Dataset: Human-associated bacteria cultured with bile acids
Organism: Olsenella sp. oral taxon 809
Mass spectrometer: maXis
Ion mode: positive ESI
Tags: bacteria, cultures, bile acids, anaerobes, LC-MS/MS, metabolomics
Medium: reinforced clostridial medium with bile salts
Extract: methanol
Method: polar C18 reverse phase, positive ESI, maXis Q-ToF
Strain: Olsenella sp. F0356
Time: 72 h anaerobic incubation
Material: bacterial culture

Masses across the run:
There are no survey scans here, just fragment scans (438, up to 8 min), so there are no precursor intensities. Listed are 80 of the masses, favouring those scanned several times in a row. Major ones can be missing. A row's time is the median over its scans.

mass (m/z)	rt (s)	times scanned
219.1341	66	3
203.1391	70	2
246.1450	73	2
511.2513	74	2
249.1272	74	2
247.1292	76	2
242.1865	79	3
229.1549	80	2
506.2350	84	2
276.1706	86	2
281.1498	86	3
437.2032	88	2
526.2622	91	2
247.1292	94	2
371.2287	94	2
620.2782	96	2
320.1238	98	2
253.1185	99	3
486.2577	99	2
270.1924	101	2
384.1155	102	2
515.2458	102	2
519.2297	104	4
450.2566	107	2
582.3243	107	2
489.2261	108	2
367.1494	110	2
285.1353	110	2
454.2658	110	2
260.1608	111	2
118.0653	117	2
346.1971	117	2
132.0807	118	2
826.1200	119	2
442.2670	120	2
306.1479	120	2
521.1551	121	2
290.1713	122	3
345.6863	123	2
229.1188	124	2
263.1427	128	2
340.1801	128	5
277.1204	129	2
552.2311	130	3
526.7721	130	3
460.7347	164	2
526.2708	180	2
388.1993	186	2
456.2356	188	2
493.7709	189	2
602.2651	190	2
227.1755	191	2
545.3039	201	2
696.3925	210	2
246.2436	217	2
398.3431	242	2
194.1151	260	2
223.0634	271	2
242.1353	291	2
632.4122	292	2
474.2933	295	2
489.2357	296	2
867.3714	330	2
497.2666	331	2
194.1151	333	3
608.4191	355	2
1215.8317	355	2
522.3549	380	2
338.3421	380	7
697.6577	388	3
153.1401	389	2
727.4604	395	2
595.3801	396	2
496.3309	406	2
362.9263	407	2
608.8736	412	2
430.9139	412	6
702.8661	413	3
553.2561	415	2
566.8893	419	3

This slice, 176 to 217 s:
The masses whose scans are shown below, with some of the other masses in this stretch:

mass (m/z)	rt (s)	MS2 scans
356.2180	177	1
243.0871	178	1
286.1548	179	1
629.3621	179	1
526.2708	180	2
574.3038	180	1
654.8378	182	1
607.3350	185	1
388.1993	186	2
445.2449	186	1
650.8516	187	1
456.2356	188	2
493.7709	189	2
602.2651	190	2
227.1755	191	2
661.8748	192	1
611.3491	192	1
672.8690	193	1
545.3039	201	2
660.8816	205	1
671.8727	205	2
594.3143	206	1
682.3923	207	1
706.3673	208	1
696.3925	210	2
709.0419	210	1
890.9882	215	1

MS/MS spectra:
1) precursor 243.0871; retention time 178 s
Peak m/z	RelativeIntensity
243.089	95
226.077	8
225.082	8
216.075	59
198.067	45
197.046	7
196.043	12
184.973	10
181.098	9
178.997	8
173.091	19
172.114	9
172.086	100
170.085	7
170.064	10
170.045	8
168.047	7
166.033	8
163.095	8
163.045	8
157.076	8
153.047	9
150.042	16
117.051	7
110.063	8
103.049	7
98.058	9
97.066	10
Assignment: [M+H]+ of C12H10N4O2; best candidate, uncertain: lumichrome, Cc1cc2nc3[nH]c(=O)[nH]c(=O)c3nc2cc1C. Confidence 0.56. Class: Pteridines and derivatives.
Peaks: 150.042 C7H6N2O2+• | 157.076 C10H9N2+ (C2H2N2O2 lost) | 172.086 C10H10N3+ (C2HNO2 lost) | 198.067 C11H8N3O+ (CH3NO lost) | 243.089 C12H11N4O2+ precursor
Chance of each structure for C12H10N4O2 [M+H]+: lumichrome, Cc1cc2nc3[nH]c(=O)[nH]c(=O)c3nc2cc1C (0.56) | other (0.44)

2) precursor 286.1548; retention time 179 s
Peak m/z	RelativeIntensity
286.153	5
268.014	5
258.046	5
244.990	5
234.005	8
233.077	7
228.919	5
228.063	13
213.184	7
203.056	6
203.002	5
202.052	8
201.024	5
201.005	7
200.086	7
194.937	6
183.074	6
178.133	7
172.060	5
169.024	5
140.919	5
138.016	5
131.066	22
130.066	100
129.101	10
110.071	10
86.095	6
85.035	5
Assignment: Ion formula probably C16H20N3O2+. Confidence 0.68.
Peaks: 86.095 C5H12N+ | 110.071 C5H8N3+ | 130.066 C9H8N+ | 178.133 C10H16N3+ | 286.153 C16H20N3O2+ precursor

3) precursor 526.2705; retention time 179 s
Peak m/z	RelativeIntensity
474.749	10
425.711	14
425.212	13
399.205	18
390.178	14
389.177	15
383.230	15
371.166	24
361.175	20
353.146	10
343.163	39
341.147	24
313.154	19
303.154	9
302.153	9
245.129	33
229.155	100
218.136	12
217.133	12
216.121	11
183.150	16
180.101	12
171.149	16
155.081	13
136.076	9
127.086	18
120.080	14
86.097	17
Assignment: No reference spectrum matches. No formula scored well. Low-mass fragments fit 171.149 C9H19N2O+, 136.076 C8H10NO+, 86.097 C5H12N+.

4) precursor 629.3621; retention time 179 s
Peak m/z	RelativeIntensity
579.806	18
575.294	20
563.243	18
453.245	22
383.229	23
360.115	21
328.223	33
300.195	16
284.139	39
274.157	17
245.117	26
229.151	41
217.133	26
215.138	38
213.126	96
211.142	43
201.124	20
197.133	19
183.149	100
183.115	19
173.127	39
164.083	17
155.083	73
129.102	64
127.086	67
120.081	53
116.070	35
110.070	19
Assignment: Ion formula probably C32H49N6O7+. A better scan would help confirm this. Confidence 0.72.
Peaks: 110.070 C5H8N3+ | 116.070 C5H10NO2+ | 120.081 C8H10N+ | 127.086 C6H11N2O+ | 129.102 C6H13N2O+ | 164.083 C10H12O2+• | 183.149 C10H19N2O+ | 197.133 C15H17+ | 201.124 C9H17N2O3+ | 211.142 C9H17N5O+• | 213.126 C13H15N3+• | 217.133 C13H17N2O+ | 245.117 C15H17O3+ | 274.157 C17H22O3+• | 284.139 C16H18N3O2+ | 328.223 C16H30N3O4+ | 383.229 C18H31N4O5+
Chance of each structure for C32H48N6O7 [M+H]+: CCC(C)C(NC(=O)C1CCCN1C(=O)C(Cc1ccccc1)NC(=O)C1CCCN1C(=O)CN)C(=O)NC(C(=O)O)C(C)C (0.12) | other (0.88)

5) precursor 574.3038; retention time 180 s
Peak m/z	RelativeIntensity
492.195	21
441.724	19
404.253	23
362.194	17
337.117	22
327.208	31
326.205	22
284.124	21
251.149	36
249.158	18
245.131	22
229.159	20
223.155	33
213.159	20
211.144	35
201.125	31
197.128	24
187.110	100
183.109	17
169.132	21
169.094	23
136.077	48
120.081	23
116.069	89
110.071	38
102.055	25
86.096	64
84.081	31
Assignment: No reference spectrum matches. No formula scored well. Low-mass fragments fit 120.081 C8H10N+, 102.055 C4H8NO2+, 86.096 C5H12N+, 84.081 C5H10N+.

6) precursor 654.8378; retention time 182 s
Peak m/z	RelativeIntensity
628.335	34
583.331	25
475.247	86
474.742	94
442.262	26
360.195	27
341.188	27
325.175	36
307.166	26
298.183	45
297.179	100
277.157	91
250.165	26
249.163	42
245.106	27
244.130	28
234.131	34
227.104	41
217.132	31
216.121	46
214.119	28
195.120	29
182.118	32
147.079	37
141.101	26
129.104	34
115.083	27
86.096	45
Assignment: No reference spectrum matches. No formula scored well. Low-mass fragments fit 86.096 C5H12N+.

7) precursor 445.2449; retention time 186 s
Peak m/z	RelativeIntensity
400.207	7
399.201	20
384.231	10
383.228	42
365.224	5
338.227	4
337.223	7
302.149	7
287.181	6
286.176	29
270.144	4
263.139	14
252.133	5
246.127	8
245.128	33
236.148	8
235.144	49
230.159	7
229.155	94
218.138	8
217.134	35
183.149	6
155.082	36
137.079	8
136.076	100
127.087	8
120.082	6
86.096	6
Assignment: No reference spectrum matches. Formula candidates: C23H33N4O5+, score 0.14. Mass differences fit C2H6O to 399.201. Low-mass fragments fit 127.087 C6H11N2O+, 86.096 C5H12N+.

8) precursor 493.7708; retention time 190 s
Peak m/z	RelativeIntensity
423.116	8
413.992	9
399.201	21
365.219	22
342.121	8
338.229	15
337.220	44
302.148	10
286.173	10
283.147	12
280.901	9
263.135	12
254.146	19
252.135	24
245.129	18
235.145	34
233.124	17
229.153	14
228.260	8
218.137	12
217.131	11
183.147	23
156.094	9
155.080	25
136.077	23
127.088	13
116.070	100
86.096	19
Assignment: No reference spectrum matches. No formula scored well. Low-mass fragments fit 116.070 C5H10NO2+, 86.096 C5H12N+.

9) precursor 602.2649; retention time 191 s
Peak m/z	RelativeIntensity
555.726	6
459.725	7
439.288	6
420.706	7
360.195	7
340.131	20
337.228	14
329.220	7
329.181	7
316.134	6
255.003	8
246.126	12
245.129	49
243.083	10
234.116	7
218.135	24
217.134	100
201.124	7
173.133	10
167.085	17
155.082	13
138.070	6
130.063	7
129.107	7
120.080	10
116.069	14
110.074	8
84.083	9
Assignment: Ion C29H40N5O7S+, likely [M+H]+ of C29H39N5O7S; structure open. A better scan would help confirm this. Confidence 0.90.
Peaks: 120.080 C8H10N+ | 138.070 C3H12N3OS+ | 155.082 C7H11N2O2+ | 173.133 C13H17+ | 201.124 C9H17N2O3+ | 217.134 C13H17N2O+ | 234.116 C10H20NO3S+ | 243.083 C15H15OS+ | 245.129 C14H17N2O2+ | 439.288 C26H39N4S+
Chance of each structure for C29H39N5O7S [M+H]+: CSCCC(NC(=O)C1CCC(=O)N1)C(=O)N1CCCC1C(=O)NC(Cc1ccccc1)C(=O)N1CCCC1C(=O)O (in silico) (0.20) | other (0.80)

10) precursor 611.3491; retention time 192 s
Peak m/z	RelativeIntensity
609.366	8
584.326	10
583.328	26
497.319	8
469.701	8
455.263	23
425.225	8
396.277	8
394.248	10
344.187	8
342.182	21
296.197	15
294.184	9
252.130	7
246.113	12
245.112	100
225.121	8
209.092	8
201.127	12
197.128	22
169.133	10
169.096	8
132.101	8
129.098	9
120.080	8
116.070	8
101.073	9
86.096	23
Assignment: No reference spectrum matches. No formula scored well. Low-mass fragments fit 120.080 C8H10N+, 116.070 C5H10NO2+, 86.096 C5H12N+.

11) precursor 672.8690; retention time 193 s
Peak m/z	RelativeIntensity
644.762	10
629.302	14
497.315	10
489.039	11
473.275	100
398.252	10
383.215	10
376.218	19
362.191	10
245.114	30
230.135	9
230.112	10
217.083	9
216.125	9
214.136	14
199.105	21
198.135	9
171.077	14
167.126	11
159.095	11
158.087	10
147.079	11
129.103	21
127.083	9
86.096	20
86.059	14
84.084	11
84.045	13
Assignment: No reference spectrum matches. No formula scored well. Low-mass fragments fit 86.096 C5H12N+, 86.059 C4H8NO+, 84.045 C4H6NO+.

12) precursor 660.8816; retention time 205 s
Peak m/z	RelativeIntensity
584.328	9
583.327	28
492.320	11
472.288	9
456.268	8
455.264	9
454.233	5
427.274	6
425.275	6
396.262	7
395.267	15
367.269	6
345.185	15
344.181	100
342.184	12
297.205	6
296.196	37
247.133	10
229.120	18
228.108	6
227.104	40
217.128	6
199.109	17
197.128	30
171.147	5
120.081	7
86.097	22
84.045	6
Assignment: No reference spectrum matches. No formula scored well. Low-mass fragments fit 120.081 C8H10N+, 86.097 C5H12N+, 84.045 C4H6NO+.

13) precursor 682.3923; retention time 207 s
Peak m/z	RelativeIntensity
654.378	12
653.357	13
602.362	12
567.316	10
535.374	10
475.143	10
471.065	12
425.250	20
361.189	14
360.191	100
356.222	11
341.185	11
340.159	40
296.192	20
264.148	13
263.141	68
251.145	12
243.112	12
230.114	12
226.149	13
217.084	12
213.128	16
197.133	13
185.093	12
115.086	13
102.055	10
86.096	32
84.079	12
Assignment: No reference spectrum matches. No formula scored well. Low-mass fragments fit 115.086 C5H11N2O+, 102.055 C4H8NO2+, 86.096 C5H12N+.

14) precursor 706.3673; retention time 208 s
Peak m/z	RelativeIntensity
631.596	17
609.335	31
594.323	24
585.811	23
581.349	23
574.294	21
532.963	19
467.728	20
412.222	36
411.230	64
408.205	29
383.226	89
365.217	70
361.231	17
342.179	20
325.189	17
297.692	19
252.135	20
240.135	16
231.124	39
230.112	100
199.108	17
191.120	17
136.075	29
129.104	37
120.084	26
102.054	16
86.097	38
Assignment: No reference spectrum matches. No formula scored well. Low-mass fragments fit 102.054 C4H8NO2+, 86.097 C5H12N+.

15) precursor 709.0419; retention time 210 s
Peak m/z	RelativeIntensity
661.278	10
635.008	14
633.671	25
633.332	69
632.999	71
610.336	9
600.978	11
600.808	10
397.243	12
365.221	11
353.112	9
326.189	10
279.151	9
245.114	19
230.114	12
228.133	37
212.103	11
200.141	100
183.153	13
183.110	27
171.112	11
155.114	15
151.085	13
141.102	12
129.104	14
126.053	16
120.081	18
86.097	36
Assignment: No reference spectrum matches. No formula scored well. Low-mass fragments fit 120.081 C8H10N+, 86.097 C5H12N+.

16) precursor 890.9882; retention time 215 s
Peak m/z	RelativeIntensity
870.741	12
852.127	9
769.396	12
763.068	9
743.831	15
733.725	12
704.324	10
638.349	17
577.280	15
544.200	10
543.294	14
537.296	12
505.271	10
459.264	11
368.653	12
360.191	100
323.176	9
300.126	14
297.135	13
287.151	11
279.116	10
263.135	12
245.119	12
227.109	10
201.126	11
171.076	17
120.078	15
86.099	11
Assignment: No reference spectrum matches. No formula scored well. Low-mass fragments fit 171.076 C7H11N2O3+.

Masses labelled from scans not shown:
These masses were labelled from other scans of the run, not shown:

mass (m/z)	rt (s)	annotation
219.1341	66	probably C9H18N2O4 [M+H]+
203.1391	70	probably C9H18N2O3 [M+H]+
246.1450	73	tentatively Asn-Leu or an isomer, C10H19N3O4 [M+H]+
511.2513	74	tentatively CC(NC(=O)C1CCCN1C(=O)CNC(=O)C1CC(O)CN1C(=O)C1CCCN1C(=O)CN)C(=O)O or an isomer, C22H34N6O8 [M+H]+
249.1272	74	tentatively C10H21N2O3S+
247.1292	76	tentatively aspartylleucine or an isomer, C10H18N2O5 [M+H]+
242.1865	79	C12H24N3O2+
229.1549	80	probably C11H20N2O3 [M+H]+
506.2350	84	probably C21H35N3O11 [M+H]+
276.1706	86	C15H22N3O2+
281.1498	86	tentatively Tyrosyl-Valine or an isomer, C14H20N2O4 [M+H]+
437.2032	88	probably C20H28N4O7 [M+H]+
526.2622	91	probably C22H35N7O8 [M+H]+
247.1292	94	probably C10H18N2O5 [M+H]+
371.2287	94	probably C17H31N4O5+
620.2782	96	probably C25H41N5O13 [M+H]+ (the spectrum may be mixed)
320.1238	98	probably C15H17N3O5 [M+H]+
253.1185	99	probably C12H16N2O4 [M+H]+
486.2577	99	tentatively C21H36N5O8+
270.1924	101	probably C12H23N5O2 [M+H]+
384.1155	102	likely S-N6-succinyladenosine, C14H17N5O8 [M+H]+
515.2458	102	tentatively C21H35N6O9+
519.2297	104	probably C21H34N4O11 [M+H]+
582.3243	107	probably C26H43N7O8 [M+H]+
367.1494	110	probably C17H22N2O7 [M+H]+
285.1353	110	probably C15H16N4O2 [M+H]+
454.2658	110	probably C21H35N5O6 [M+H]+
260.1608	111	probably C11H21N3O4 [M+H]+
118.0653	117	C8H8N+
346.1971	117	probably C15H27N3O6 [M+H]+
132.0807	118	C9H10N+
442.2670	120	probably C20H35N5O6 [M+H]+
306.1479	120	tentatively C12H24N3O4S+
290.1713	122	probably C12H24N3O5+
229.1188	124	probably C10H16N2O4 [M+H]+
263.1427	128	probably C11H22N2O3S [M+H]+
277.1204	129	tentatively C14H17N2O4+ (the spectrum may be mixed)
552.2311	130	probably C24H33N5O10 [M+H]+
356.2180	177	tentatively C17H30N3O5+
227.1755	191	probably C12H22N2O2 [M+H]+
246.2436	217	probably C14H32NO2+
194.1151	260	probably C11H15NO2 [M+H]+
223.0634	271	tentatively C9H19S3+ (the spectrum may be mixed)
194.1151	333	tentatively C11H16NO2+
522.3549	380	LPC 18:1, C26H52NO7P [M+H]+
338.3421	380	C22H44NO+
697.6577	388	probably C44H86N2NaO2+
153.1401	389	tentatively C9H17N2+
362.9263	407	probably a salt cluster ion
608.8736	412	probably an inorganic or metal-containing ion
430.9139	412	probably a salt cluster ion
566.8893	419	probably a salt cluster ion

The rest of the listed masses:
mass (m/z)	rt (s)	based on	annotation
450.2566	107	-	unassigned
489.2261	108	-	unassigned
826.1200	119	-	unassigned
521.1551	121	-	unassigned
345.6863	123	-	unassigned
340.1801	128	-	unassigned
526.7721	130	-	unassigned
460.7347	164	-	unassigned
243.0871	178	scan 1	tentatively lumichrome, C12H10N4O2 [M+H]+
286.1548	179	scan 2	tentatively C16H20N3O2+
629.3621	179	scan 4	tentatively C32H49N6O7+
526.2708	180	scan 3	unassigned
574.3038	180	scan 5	unassigned
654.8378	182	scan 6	unassigned
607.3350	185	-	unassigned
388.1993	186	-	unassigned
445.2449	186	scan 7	unassigned
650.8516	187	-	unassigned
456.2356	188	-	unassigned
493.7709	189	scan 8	unassigned
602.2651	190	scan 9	probably C29H39N5O7S [M+H]+
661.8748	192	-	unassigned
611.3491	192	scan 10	unassigned
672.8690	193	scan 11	unassigned
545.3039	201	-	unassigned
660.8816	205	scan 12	unassigned
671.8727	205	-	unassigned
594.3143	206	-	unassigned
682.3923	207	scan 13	unassigned
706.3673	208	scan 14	unassigned
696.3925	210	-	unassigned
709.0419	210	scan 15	unassigned
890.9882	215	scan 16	unassigned
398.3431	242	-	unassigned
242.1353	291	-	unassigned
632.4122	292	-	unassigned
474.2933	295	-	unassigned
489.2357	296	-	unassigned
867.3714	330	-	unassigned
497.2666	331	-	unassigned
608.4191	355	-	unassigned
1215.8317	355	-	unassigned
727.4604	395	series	probably an ethoxylated polymer, in a series 44.026 Da apart in neutral mass
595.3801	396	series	probably an ethoxylated polymer, in a series 44.026 Da apart in neutral mass
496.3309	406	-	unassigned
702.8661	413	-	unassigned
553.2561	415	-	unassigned